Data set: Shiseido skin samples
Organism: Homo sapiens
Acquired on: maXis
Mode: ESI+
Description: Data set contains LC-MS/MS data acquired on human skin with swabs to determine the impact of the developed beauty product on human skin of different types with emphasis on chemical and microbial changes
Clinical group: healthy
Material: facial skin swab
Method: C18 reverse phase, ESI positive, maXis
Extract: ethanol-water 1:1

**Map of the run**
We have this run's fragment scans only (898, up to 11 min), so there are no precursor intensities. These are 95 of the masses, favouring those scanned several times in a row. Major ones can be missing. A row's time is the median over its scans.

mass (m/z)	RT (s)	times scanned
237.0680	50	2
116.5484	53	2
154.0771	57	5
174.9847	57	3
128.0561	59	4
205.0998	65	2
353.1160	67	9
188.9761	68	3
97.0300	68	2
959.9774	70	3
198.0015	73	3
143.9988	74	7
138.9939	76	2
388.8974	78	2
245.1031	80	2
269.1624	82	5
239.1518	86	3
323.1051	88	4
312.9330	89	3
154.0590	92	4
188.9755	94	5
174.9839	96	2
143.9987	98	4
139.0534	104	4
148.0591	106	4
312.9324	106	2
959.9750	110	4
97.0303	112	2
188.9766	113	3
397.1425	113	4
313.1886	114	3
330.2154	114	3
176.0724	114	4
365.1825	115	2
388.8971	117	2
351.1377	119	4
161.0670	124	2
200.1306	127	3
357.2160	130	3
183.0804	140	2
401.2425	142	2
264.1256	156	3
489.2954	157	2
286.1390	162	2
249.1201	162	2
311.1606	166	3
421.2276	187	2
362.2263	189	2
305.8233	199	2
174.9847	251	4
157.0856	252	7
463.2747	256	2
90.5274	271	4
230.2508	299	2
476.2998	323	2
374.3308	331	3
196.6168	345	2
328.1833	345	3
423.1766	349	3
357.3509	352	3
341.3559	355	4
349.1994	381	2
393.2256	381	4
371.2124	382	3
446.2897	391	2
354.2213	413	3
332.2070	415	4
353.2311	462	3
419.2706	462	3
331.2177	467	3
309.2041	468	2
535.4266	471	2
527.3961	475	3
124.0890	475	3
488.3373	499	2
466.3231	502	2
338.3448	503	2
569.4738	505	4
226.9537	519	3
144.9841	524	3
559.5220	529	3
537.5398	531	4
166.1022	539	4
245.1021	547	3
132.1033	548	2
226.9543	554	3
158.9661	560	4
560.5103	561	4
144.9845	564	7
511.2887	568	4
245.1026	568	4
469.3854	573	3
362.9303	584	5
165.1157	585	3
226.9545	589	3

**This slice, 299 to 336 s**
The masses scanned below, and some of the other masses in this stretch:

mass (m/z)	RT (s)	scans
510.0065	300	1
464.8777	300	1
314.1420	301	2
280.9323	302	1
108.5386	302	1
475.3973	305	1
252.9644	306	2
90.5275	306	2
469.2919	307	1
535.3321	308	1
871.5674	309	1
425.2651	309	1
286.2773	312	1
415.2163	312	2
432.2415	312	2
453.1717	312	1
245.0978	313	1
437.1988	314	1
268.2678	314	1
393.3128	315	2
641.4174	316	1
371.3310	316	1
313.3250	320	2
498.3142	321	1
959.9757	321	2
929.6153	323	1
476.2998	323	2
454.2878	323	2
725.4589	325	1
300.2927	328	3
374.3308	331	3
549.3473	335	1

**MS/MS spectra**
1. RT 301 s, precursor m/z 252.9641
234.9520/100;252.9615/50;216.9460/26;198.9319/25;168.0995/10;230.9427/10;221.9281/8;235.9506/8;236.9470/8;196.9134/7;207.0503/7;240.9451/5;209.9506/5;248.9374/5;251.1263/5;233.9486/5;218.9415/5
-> Likely inorganic or metal-containing ion. Confidence 0.80.

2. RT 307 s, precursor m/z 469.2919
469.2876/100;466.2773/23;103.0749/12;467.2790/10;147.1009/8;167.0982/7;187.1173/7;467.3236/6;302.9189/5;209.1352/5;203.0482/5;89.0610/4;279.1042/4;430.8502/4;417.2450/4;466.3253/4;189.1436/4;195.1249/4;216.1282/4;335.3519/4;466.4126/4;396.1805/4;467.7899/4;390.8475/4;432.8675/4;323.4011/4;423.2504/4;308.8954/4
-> Neutral losses: C2H6O to 423.2504. By mass alone: 89.0610 C4H9O2+. Possible markers: 89.0610 (polyethylene glycol unit). Formula: undetermined. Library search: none.

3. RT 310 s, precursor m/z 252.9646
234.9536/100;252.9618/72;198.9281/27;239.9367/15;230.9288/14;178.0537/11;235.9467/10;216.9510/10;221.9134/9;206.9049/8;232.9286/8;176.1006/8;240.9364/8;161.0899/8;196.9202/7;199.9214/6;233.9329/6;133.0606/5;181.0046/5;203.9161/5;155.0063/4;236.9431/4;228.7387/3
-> Likely inorganic or metal-containing ion. A better scan would help confirm this. Confidence 0.75.

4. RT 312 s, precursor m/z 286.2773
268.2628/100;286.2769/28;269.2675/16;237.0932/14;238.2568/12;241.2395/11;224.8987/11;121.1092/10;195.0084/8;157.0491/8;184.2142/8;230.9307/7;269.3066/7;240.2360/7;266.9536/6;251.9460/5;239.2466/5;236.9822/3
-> Tentative composition C17H36NO2+. A better scan would help confirm this. Confidence 0.89.
Peak formulas, by exact mass:
286.2769 precursor
268.2628 C17H34NO+

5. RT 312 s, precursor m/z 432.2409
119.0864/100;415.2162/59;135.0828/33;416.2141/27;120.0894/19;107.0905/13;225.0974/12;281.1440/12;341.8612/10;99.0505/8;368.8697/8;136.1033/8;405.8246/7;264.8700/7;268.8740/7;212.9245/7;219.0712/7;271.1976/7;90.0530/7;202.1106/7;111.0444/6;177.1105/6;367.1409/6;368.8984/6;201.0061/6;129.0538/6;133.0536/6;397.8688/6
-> Tentative composition C24H34NO6+. Confidence 0.61.
Peak formulas, by exact mass:
415.2162 C24H31O6+
129.0538 C6H9O3+
119.0864 C9H11+
111.0444 C6H7O2+

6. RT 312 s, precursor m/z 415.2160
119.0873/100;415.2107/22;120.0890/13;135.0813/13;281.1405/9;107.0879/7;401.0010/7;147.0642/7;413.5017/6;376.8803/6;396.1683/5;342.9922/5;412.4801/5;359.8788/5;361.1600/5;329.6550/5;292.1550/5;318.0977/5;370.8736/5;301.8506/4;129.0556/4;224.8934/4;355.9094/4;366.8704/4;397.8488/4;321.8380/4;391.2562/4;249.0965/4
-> C24H31O6+; most likely C24H30O6 as [M+H]+. No structure assigned. A better scan would help confirm this. Confidence 0.76.
Peak formulas, by exact mass:
415.2107 precursor
281.1405 C15H21O5+
147.0642 C6H11O4+
135.0813 C9H11O+
129.0556 C6H9O3+
119.0873 C9H11+

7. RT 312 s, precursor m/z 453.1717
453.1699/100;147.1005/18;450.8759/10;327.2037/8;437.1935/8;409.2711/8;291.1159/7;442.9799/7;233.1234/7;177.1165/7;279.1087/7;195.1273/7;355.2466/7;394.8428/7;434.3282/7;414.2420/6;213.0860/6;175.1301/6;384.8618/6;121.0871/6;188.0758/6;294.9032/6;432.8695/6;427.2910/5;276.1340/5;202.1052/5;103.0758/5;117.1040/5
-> Comes out with scan 6, and the two masses fit one molecule, C24H30O6, as [M+H]+ there and [M+K]+ here. From this scan alone: Neutral losses: C6H10O5 to 291.1159. By mass alone: 117.1040 C5H13N2O+. Formula: undetermined. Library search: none.

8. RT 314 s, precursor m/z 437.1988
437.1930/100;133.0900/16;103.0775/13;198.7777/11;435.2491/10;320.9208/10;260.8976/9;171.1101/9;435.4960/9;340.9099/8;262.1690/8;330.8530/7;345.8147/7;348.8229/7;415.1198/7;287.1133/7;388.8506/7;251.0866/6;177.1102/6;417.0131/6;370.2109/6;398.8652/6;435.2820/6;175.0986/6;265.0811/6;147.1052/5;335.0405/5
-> Comes out with scan 6, and the two masses fit one molecule, C24H30O6, as [M+H]+ there and [M+Na]+ here. The ion is then C24H30NaO6+.

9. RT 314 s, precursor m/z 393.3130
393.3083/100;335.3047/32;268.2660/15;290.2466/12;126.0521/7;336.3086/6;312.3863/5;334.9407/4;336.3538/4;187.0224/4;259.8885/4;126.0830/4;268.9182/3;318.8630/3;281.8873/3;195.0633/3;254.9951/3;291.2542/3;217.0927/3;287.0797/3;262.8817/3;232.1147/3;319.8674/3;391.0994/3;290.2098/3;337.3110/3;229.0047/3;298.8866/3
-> Tentatively Myristamidopropyl betaine, CCCCCCCCCCCCCC(=O)NCCC[N+](C)(C)CC(=O)[O-] or a related isomer (C21H42N2O3, [M+Na]+). Confidence 0.63. Likely class: Carboxylic acids and derivatives. A better scan would help confirm this.
Peak formulas, by exact mass:
393.3083 precursor
337.3110 C20H42NaO2+
290.2098 C16H29NNaO2+
268.2660 C17H34NO+
126.0521 C4H9NNaO2+

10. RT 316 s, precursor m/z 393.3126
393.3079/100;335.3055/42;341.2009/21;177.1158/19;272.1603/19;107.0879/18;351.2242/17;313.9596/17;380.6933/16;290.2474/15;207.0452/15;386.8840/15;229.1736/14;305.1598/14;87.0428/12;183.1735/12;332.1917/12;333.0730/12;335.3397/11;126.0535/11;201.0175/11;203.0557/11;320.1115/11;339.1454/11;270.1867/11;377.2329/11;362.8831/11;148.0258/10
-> Tentative composition C21H42N2NaO3+. A better scan would help confirm this.

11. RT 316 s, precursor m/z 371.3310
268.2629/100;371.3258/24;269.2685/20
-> Appears at about the same time as scan 9, and the two masses fit one molecule, C21H42N2O3, as [M+Na]+ there and [M+H]+ here. That would make the ion C21H43N2O3+.
Peak formulas, by exact mass:
371.3258 precursor
268.2629 C17H34NO+

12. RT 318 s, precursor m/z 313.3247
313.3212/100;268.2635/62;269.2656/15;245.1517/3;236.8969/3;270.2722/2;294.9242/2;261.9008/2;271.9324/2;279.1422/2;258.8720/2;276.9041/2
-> Tentative composition C19H41N2O+. A better scan would help confirm this. Confidence 0.67.
Possible structures for C19H40N2O [M+H]+ (probability):
N-[3-(dimethylamino)propyl]tetradecanamide, CCCCCCCCCCCCCC(=O)NCCCN(C)C 0.12
N-[2-(dimethylamino)ethyl]pentadecanamide, CCCCCCCCCCCCCCC(=O)NCCN(C)C 0.06
something else 0.82
Peak formulas, by exact mass:
313.3212 precursor
268.2635 C17H34NO+

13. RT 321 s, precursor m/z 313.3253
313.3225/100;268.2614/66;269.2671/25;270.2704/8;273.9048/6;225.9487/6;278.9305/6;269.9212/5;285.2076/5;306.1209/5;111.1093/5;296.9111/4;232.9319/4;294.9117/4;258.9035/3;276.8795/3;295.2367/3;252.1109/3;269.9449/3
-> Tentative composition C19H41N2O+. A better scan would help confirm this. Confidence 0.57.
Possible structures for C19H40N2O [M+H]+ (probability):
N-[3-(dimethylamino)propyl]tetradecanamide, CCCCCCCCCCCCCC(=O)NCCCN(C)C 0.11
N-[2-(dimethylamino)ethyl]pentadecanamide, CCCCCCCCCCCCCCC(=O)NCCN(C)C 0.05
something else 0.84
Peak formulas, by exact mass:
313.3225 precursor
268.2614 C17H34NO+

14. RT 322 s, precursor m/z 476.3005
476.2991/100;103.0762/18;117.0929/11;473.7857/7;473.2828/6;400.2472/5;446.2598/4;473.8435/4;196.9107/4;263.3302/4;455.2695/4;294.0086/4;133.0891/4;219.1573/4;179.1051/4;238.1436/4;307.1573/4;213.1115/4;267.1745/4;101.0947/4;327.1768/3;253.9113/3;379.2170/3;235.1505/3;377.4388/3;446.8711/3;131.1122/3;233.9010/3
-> By mass alone: 117.0929 C6H13O2+. Formula: undetermined. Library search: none.

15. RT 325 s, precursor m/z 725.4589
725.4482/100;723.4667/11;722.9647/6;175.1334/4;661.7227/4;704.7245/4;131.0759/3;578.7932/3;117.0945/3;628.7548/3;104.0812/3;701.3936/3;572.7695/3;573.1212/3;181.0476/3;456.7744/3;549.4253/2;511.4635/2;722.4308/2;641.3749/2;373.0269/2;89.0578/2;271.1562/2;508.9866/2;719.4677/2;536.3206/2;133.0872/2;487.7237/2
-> Neutral losses: C6H8O6 to 549.4253. By mass alone: 104.0812 C3H10N3O+. Formula: undetermined. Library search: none.

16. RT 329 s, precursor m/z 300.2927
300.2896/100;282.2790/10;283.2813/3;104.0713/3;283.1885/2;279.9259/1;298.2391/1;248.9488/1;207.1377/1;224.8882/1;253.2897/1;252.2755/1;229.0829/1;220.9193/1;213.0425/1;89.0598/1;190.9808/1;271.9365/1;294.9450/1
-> C18H38NO2+; most likely C18H37NO2 as [M+H]+. No structure assigned. Confidence 0.76.
Peak formulas, by exact mass:
300.2896 precursor
282.2790 C18H36NO+
104.0713 C4H10NO2+

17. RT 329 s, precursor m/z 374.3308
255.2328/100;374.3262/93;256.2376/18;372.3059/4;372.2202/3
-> Tentatively bis(2-hydroxyethyl)-methyl-(2-tetradecanoyloxyethyl)azanium, CCCCCCCCCCCCCC(=O)OCC[N+](C)(CCO)CCO or a related isomer (C21H44NO4, [M]+). A better scan would help confirm this. Confidence 0.56.
Peak formulas, by exact mass:
374.3262 precursor
255.2328 C16H31O2+

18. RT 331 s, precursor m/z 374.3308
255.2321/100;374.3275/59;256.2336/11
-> Tentative composition C21H44NO4+. A better scan would help confirm this. Confidence 0.82.
Peak formulas, by exact mass:
374.3275 precursor
255.2321 C16H31O2+

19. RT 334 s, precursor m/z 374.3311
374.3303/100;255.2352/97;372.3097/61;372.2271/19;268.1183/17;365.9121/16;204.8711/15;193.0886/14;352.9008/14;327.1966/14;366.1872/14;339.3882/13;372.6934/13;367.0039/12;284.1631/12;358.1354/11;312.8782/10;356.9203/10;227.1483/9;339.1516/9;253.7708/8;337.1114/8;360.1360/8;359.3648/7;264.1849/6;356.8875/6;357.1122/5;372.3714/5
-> Tentative composition C21H44NO4+. A better scan would help confirm this. Some main peaks are unassigned, so the spectrum may be mixed.

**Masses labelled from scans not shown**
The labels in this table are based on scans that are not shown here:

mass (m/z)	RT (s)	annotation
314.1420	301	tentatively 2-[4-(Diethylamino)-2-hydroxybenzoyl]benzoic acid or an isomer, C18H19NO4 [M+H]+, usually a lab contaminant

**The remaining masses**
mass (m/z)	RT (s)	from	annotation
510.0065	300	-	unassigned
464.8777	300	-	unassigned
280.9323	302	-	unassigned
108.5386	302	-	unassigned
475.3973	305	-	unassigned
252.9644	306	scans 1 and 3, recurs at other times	probably an inorganic or metal-containing ion (perhaps background, or a peak's tail)
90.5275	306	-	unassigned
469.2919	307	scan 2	unassigned
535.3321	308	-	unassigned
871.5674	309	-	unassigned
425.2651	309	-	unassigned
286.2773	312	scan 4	tentatively C17H36NO2+
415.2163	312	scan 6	probably C24H30O6 [M+H]+
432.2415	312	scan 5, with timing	probably [M+NH4]+ of the molecule that gives 415.2163 (C24H30O6)
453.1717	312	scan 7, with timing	probably [M+K]+ of the molecule that gives 415.2163 (C24H30O6)
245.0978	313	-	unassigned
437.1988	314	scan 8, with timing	probably [M+Na]+ of the molecule that gives 415.2163 (C24H30O6)
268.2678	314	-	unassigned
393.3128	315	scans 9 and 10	tentatively Myristamidopropyl betaine or an isomer, C21H42N2O3 [M+Na]+, usually a lab contaminant
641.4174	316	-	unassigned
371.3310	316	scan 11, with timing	probably [M+H]+ of the molecule that gives 393.3128 (tentatively Myristamidopropyl betaine or an isomer), usually a lab contaminant
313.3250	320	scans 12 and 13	tentatively C19H41N2O+
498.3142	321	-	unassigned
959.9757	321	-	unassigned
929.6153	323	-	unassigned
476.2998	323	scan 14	unassigned
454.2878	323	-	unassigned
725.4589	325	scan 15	unassigned
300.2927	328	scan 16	probably C18H37NO2 [M+H]+
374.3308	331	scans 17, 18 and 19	tentatively bis(2-hydroxyethyl)-methyl-(2-tetradecanoyloxyethyl)azanium or an isomer, C21H44NO4 [M]+, usually a lab contaminant
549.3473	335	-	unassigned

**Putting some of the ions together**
- At 312 s, 4 masses probably come from one molecule, C24H30O6: 415.2163 [M+H]+, 437.1988 [M+Na]+, 432.2415 [M+NH4]+ and 453.1717 [M+K]+.
- At 315 s, 2 masses probably come from one molecule, tentatively Myristamidopropyl betaine or an isomer (C21H42N2O3), usually a lab contaminant: 393.3128 [M+Na]+ and 371.3310 [M+H]+.